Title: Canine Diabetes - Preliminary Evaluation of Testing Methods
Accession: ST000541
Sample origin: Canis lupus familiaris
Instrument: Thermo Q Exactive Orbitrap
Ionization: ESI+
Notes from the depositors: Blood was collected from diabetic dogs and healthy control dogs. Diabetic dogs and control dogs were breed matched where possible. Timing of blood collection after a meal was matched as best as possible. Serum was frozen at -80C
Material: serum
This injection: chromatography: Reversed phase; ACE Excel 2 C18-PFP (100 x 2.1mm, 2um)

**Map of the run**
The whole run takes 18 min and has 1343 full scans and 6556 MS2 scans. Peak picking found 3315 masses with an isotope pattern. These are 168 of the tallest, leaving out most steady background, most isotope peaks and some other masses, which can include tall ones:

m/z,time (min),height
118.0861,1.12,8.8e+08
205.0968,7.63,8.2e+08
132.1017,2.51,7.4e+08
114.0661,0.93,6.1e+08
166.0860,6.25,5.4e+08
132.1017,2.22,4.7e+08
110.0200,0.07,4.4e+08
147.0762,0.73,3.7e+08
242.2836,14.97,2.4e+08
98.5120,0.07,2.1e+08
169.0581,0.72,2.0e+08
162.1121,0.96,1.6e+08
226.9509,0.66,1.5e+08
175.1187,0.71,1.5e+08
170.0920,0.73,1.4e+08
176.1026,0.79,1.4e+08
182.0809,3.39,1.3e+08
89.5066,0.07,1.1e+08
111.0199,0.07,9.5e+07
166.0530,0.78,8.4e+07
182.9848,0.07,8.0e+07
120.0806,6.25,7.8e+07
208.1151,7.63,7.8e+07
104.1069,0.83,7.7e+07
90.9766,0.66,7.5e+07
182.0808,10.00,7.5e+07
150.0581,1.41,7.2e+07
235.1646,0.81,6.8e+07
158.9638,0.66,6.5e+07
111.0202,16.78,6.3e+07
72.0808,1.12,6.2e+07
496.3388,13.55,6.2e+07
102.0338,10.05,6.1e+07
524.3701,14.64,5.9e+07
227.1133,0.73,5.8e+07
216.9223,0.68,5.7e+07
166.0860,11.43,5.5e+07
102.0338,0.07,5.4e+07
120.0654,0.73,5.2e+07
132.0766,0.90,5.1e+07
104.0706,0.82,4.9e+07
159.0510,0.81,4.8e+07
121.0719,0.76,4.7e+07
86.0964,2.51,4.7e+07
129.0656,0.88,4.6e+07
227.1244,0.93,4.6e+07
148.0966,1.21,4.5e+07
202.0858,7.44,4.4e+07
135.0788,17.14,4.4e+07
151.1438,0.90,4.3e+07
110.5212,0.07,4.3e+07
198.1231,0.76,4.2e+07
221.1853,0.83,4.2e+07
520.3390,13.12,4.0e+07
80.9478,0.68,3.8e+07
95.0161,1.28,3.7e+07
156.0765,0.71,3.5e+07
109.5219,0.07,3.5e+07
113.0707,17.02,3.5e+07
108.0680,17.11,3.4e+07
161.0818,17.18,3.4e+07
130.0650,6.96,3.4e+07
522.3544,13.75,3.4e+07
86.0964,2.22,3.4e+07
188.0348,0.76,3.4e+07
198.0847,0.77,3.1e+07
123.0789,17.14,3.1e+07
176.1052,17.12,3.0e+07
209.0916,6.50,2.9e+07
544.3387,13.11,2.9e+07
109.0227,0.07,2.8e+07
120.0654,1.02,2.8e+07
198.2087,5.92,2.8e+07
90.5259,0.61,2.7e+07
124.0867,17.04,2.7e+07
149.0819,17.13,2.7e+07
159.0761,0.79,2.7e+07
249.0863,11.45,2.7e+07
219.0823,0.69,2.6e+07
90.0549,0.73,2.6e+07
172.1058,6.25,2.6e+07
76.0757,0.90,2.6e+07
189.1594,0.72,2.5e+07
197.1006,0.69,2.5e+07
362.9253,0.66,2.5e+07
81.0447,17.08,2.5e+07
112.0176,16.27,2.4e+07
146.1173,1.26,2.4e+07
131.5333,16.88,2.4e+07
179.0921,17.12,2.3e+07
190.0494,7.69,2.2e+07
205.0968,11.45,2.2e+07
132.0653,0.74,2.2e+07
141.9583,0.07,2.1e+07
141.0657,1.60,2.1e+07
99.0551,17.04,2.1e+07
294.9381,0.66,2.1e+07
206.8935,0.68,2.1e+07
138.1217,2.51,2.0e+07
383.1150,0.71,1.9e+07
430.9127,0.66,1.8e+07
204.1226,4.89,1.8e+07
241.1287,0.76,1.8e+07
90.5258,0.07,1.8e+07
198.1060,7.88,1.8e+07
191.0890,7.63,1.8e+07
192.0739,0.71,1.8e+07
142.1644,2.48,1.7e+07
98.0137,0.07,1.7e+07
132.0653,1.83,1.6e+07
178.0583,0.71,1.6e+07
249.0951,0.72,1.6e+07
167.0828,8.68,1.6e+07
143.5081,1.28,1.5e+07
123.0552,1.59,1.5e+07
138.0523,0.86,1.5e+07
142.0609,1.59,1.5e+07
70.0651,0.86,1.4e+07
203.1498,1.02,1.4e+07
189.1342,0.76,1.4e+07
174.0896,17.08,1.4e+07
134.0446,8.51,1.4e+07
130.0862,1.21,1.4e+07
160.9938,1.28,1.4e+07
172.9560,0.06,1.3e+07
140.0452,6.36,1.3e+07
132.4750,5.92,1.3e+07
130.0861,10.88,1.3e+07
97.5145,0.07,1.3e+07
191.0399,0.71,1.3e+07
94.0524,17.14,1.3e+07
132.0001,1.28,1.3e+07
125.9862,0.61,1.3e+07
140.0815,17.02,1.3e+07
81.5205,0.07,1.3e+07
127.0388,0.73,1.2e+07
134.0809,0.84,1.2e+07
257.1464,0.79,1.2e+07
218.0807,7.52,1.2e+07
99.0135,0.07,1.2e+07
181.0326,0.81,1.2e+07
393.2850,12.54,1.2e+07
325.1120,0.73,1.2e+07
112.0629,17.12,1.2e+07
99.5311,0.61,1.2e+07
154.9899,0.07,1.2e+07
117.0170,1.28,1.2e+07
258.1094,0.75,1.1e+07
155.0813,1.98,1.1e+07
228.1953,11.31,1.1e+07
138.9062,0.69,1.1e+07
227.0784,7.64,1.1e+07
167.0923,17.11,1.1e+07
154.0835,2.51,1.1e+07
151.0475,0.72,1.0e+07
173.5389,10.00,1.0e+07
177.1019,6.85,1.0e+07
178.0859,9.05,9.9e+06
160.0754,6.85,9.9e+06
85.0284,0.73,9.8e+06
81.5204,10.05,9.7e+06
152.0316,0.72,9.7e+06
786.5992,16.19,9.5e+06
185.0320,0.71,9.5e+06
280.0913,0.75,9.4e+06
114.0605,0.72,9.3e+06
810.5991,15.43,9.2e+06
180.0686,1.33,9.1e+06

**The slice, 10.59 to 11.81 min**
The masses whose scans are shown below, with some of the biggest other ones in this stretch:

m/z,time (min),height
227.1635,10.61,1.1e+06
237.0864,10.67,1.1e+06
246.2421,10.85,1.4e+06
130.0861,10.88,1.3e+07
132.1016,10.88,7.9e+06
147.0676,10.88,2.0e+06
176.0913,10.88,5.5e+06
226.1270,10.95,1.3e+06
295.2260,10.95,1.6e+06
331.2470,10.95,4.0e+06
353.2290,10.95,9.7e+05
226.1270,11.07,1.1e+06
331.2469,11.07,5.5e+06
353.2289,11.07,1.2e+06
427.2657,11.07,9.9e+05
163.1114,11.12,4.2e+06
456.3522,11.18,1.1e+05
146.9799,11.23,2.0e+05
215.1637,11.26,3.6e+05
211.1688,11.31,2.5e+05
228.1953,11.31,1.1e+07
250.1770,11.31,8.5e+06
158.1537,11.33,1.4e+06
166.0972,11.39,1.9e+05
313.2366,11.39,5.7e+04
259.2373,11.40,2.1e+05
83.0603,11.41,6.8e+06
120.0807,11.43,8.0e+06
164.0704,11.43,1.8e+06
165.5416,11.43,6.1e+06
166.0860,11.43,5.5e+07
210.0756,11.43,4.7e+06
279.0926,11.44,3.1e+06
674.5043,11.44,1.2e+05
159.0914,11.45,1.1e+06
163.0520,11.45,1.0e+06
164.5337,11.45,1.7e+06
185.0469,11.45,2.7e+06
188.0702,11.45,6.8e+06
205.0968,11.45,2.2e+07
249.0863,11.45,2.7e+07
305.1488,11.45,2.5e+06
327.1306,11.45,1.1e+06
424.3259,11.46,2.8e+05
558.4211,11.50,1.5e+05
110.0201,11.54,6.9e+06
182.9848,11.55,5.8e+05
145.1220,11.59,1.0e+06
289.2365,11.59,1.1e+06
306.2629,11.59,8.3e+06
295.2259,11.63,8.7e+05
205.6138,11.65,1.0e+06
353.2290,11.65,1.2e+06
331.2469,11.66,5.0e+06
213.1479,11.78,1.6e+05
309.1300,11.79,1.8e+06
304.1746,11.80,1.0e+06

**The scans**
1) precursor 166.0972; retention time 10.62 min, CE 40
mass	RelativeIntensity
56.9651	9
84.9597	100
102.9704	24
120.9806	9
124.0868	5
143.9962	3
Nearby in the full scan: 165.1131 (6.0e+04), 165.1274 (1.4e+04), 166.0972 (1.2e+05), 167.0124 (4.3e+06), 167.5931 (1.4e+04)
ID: Tentative composition C8H12N3O+. This spectrum alone may not be enough to confirm it. Much of the strong signal is not assigned to this ion.

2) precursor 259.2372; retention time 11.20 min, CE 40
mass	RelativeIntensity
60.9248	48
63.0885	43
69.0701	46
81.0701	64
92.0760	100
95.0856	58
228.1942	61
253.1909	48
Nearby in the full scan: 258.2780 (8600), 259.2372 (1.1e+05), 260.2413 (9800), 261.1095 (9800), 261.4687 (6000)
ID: Tentative composition C14H31N2O2+. This scan alone may not settle the call. Much of the strong signal is not assigned to this ion.

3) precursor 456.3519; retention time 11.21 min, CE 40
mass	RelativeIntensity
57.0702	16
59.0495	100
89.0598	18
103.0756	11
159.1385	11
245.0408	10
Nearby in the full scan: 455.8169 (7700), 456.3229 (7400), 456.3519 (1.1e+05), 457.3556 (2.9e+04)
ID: C22H50NO8+; most likely C22H46O8 as [M+NH4]+. No structure assigned. (p = 0.92). Likely class: Organooxygen compounds.
Annotated peaks: 57.0702 C4H9+ | 59.0495 C3H7O+ | 89.0598 C4H9O2+ | 103.0756 C5H11O2+ | 159.1385 C9H19O2+

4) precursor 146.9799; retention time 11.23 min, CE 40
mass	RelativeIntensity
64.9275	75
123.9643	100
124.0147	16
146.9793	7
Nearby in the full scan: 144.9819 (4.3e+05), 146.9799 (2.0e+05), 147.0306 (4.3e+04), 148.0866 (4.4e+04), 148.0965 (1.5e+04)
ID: Likely inorganic or metal-containing ion. (p = 0.80)

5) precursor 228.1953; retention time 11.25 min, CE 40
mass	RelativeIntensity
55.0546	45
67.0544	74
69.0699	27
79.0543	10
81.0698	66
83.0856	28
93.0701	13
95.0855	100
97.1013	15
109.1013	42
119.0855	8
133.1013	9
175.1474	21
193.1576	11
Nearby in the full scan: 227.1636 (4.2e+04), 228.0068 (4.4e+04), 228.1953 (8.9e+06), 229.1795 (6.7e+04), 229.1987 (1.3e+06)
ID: The ion is C13H26NO2+. (p = 1.00).
Annotated peaks: 55.0546 C4H7+ | 67.0544 C5H7+ | 69.0699 C5H9+ | 79.0543 C6H7+ | 81.0698 C6H9+ | 83.0856 C6H11+ | 93.0701 C7H9+ | 95.0855 C7H11+ | 97.1013 C7H13+ | 109.1013 C8H13+ | 119.0855 C9H11+ | 133.1013 C10H13+ | 175.1474 C13H19+ (2 H2O + NH3 lost) | 193.1576 C13H21O+ (H2O + NH3 lost)

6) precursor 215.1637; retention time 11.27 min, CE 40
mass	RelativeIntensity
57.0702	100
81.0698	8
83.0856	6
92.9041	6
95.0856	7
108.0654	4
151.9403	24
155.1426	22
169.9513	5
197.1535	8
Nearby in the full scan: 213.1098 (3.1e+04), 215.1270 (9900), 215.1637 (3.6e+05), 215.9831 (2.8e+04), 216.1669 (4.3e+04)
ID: C12H23O3+; most likely C12H22O3 as [M+H]+. No structure assigned. (p = 0.88).
Annotated peaks: 57.0702 C4H9+ | 81.0698 C6H9+ | 83.0856 C6H11+ | 95.0856 C7H11+ | 155.1426 C10H19O+ (C2H4O2 lost) | 197.1535 C12H21O2+ (H2O lost)

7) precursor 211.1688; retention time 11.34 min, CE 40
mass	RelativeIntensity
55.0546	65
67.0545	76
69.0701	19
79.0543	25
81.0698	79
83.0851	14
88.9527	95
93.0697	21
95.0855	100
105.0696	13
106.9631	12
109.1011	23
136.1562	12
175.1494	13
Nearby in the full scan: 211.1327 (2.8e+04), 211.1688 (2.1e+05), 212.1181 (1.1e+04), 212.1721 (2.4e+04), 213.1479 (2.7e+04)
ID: The ion is C13H23O2+. (p = 0.99).
Annotated peaks: 55.0546 C4H7+ | 67.0545 C5H7+ | 69.0701 C5H9+ | 79.0543 C6H7+ | 81.0698 C6H9+ | 83.0851 C6H11+ | 93.0697 C7H9+ | 95.0855 C7H11+ | 105.0696 C8H9+ | 109.1011 C8H13+

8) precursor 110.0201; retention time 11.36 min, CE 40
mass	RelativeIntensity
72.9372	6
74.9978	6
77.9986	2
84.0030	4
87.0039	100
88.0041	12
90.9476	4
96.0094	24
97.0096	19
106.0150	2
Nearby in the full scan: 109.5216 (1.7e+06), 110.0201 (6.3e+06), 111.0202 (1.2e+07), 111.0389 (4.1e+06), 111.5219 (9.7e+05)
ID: Likely inorganic or metal-containing ion. This scan alone may not settle the call. (p = 0.90)

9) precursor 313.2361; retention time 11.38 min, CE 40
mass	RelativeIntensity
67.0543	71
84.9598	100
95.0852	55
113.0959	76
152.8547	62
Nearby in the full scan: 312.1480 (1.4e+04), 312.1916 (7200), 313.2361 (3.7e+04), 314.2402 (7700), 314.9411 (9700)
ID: Tentative composition C18H33O4+. This scan alone may not settle the call. (p = 0.69).
Annotated peaks: 67.0543 C5H7+ | 95.0852 C7H11+ | 113.0959 C7H13O+

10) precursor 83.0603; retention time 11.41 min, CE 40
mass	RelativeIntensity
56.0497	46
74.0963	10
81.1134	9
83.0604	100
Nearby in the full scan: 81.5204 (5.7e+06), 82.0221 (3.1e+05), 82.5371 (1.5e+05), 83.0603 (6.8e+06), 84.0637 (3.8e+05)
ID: C4H7N2+; most likely C4H6N2 as [M+H]+. No structure assigned. (p = 0.92).
Chance of each structure for C4H6N2 [M+H]+: Fomepizole, Cc1cn[nH]c1 (27%) | 1H-pyrrol-2-amine, Nc1ccc[nH]1 (3%) | 4-methylimidazole, Cc1cnc[nH]1 (3%) | not listed (67%)
Annotated peaks: 56.0497 C3H6N+ (HCN lost) | 83.0604 precursor

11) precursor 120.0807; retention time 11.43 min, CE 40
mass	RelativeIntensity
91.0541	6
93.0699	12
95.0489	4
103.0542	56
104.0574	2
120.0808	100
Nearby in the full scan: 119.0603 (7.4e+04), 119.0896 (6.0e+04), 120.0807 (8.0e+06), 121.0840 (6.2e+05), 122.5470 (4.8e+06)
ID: The ion is C8H10N+. (p = 1.00).
Annotated peaks: 91.0541 C7H7+ (CH3N lost) | 93.0699 C7H9+ (HCN lost) | 103.0542 C8H7+ (NH3 lost) | 120.0808 precursor

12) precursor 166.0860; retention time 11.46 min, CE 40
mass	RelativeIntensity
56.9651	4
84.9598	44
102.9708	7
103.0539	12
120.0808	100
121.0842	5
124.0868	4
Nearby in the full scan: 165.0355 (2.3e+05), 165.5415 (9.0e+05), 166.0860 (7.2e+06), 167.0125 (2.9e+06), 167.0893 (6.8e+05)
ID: C9H12NO2+; most likely C9H11NO2 as [M+H]+. No structure assigned. (p = 0.98).
Chance of each structure for C9H11NO2 [M+H]+: Phenylalanine, NC(Cc1ccccc1)C(=O)O (42%) | not listed (58%)
Annotated peaks: 103.0539 C8H7+ (CH5NO2 lost) | 120.0808 C8H10N+ (CH2O2 lost)

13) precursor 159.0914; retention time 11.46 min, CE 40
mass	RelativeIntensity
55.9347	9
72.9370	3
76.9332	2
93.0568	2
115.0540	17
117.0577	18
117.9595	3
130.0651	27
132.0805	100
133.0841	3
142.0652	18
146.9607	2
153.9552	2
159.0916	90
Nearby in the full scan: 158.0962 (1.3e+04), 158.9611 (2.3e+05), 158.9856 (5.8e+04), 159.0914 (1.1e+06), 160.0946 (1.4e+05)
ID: The ion is C10H11N2+. (p = 1.00).
Annotated peaks: 115.0540 C9H7+ (CH4N2 lost) | 117.0577 C8H7N+• | 130.0651 C9H8N+ (CH3N lost) | 132.0805 C9H10N+ (HCN lost) | 142.0652 C10H8N+ (NH3 lost) | 159.0916 precursor

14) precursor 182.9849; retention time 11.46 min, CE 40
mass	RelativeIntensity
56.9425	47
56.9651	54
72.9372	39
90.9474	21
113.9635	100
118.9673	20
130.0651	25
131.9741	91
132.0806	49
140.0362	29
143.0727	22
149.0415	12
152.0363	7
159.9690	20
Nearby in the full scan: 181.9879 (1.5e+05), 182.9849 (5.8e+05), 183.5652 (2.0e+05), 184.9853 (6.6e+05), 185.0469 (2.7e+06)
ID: Likely inorganic or metal-containing ion. This scan alone may not settle the call. (p = 0.78)

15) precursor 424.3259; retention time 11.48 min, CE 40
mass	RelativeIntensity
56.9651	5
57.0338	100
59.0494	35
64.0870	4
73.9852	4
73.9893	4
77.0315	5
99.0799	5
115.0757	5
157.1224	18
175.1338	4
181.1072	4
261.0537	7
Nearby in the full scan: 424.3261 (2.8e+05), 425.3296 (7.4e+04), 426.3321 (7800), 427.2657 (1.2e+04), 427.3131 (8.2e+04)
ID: C21H46NO7+; most likely C21H42O7 as [M+NH4]+. No structure assigned. (p = 0.94). Likely class: Organooxygen compounds.
Chance of each structure for C21H42O7 [M+NH4]+: C=CCOCC(C)OCC(C)OCC(C)OCC(C)OCC(C)OCC(C)O (48%) | C=CCOC(C)COC(C)COC(C)COC(C)COC(C)COC(C)CO (in silico) (4%) | not listed (48%)
Annotated peaks: 57.0338 C3H5O+ | 59.0494 C3H7O+ | 99.0799 C6H11O+ | 115.0757 C6H11O2+ | 157.1224 C9H17O2+ | 181.1072 C7H17O5+

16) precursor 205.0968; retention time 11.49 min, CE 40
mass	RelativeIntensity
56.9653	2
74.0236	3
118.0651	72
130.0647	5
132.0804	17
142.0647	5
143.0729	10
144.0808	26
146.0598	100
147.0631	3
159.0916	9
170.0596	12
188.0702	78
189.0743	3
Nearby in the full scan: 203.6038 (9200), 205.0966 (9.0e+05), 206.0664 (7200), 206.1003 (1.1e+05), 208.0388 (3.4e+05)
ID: [M+H]+ of Tryptophan (C11H12N2O2); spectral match. NC(Cc1c[nH]c2ccccc12)C(=O)O.
Annotated peaks: 74.0236 C2H4NO2+ | 118.0651 C8H8N+ from *c1c[nH]c2ccccc12 | 130.0647 C9H8N+ indolylmethyl (quinolinium) | 132.0804 C9H10N+ from *Cc1c[nH]c2ccccc12 | 142.0647 C10H8N+ (CH5NO2 lost) | 144.0808 C10H10N+ (CH3NO2 lost) | 146.0598 C9H8NO+ (C2H5NO lost) | 159.0916 C10H11N2+ tryptophan immonium | 170.0596 C11H8NO+ (H2O + NH3 lost) | 188.0702 C11H10NO2+ (NH3 lost)

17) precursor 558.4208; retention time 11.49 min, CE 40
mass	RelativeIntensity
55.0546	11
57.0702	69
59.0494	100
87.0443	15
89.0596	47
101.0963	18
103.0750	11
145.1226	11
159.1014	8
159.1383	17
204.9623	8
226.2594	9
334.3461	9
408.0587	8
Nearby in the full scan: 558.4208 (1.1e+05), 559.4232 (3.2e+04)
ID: C27H60NO10+; most likely C27H56O10 as [M+NH4]+. No structure assigned. (p = 0.93). Likely class: Organooxygen compounds.
Annotated peaks: 55.0546 C4H7+ | 57.0702 C4H9+ | 59.0494 C3H7O+ | 87.0443 C4H7O2+ | 89.0596 C4H9O2+ | 101.0963 C6H13O+ | 103.0750 C5H11O2+ | 145.1226 C8H17O2+ | 159.1014 C8H15O3+ | 159.1383 C9H19O2+

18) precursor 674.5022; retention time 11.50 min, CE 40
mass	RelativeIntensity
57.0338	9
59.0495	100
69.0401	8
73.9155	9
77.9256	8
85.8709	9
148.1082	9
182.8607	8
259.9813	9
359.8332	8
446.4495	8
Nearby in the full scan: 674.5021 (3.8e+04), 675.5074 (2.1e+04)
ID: Likely PPG (11), CC(O)COC(C)COC(C)COC(C)COC(C)COC(C)COC(C)COC(C)COC(C)COC(C)COC(C)CO (C33H68O12, [M+NH4]+). (p = 0.88). Likely class: Organooxygen compounds. This scan alone may not settle the call.
Chance of each structure for C33H68O12 [M+NH4]+: PPG (11), CC(O)COC(C)COC(C)COC(C)COC(C)COC(C)COC(C)COC(C)COC(C)COC(C)COC(C)CO (88%) | not listed (12%)
Annotated peaks: 57.0338 C3H5O+ | 59.0495 C3H7O+

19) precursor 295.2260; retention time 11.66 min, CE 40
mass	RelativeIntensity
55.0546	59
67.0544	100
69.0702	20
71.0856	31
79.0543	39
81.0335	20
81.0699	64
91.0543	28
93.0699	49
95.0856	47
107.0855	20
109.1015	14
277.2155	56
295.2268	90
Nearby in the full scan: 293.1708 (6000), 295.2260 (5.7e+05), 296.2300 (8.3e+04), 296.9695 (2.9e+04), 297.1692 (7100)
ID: The ion is C18H31O3+. (p = 1.00).
Annotated peaks: 55.0546 C4H7+ | 67.0544 C5H7+ | 69.0702 C5H9+ | 71.0856 C5H11+ | 79.0543 C6H7+ | 81.0335 C5H5O+ | 81.0699 C6H9+ | 91.0543 C7H7+ | 93.0699 C7H9+ | 95.0856 C7H11+ | 107.0855 C8H11+ | 109.1015 C8H13+ | 277.2155 C18H29O2+ (H2O lost) | 295.2268 precursor

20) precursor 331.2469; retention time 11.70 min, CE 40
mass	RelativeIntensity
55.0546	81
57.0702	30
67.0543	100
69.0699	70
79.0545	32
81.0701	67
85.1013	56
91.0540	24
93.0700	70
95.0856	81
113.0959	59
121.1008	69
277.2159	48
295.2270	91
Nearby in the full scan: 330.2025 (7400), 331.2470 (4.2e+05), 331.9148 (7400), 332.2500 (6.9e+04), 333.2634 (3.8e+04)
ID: C18H35O5+; most likely C18H34O5 as [M+H]+. No structure assigned. (p = 0.95).
Annotated peaks: 55.0546 C4H7+ | 57.0702 C4H9+ | 67.0543 C5H7+ | 69.0699 C5H9+ | 79.0545 C6H7+ | 81.0701 C6H9+ | 85.1013 C6H13+ | 91.0540 C7H7+ | 93.0700 C7H9+ | 95.0856 C7H11+ | 113.0959 C7H13O+ | 121.1008 C9H13+ | 277.2159 C18H29O2+ (3 H2O lost) | 295.2270 C18H31O3+ (2 H2O lost)

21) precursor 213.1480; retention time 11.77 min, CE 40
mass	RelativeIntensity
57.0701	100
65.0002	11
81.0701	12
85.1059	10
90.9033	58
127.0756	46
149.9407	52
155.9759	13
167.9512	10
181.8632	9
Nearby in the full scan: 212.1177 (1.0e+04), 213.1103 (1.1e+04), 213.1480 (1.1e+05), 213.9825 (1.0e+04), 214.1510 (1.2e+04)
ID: C12H21O3+; most likely C12H20O3 as [M+H]+. No structure assigned. (p = 0.87).
Annotated peaks: 57.0701 C4H9+ | 81.0701 C6H9+ | 127.0756 C7H11O2+ (C5H10O lost)

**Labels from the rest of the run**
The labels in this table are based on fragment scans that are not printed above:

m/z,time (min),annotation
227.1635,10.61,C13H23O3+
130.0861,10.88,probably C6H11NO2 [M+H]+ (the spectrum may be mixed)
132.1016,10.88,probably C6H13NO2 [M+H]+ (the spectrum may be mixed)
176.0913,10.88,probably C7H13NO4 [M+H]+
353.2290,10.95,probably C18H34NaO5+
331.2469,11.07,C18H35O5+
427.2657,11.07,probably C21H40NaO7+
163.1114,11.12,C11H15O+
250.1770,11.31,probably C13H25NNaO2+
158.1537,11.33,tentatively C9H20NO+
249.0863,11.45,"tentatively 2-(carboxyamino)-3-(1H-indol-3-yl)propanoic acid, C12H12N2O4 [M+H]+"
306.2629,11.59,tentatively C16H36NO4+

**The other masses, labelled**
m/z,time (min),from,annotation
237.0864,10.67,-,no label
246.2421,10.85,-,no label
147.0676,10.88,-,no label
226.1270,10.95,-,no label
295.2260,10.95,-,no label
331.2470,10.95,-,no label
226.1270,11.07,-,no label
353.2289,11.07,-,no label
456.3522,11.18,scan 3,probably C22H46O8 [M+NH4]+
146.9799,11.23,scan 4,probably an inorganic or metal-containing ion
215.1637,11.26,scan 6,probably C12H22O3 [M+H]+
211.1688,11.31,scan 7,C13H23O2+
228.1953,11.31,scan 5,C13H26NO2+
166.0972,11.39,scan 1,tentatively C8H12N3O+ (the spectrum may be mixed)
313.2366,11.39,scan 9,tentatively C18H33O4+
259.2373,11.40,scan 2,tentatively C14H31N2O2+ (the spectrum may be mixed)
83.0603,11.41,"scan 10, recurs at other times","probably C4H6N2 [M+H]+ (perhaps background, or a peak's tail)"
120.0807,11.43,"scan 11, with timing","C8H10N+, probably an in-source fragment of the molecule that gives 166.0860 (C9H11NO2)"
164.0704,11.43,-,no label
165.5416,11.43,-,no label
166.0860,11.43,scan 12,probably C9H11NO2 [M+H]+
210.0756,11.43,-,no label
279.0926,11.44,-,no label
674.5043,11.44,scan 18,"likely PPG (11), C33H68O12 [M+NH4]+, usually a lab contaminant"
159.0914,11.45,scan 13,C10H11N2+
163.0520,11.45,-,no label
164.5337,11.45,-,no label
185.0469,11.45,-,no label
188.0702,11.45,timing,probably [M+H-NH3]+ of the molecule that gives 205.0968 (putatively Tryptophan)
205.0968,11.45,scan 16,"putatively Tryptophan, C11H12N2O2 [M+H]+"
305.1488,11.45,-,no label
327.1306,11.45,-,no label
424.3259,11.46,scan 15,probably C21H42O7 [M+NH4]+
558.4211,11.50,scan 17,probably C27H56O10 [M+NH4]+
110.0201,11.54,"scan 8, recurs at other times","probably an inorganic or metal-containing ion (perhaps background, or a peak's tail)"
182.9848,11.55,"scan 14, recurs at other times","probably an inorganic or metal-containing ion (perhaps background, or a peak's tail)"
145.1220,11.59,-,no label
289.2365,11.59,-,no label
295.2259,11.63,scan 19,C18H31O3+
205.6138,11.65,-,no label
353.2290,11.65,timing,probably [M+Na]+ of the molecule that gives 331.2469 (C18H34O5)
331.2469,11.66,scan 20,probably C18H34O5 [M+H]+
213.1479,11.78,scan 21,probably C12H20O3 [M+H]+
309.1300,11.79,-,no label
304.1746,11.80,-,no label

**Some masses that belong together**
- At 11.43 min, 2 masses probably come from one molecule, C9H11NO2: 166.0860 [M+H]+ and 120.0807 fragment.
- At 11.45 min, 2 masses probably come from one molecule, putatively Tryptophan (C11H12N2O2): 205.0968 [M+H]+ and 188.0702 [M+H-NH3]+.
- At 11.66 min, 2 masses probably come from one molecule, C18H34O5: 331.2469 [M+H]+ and 353.2290 [M+Na]+.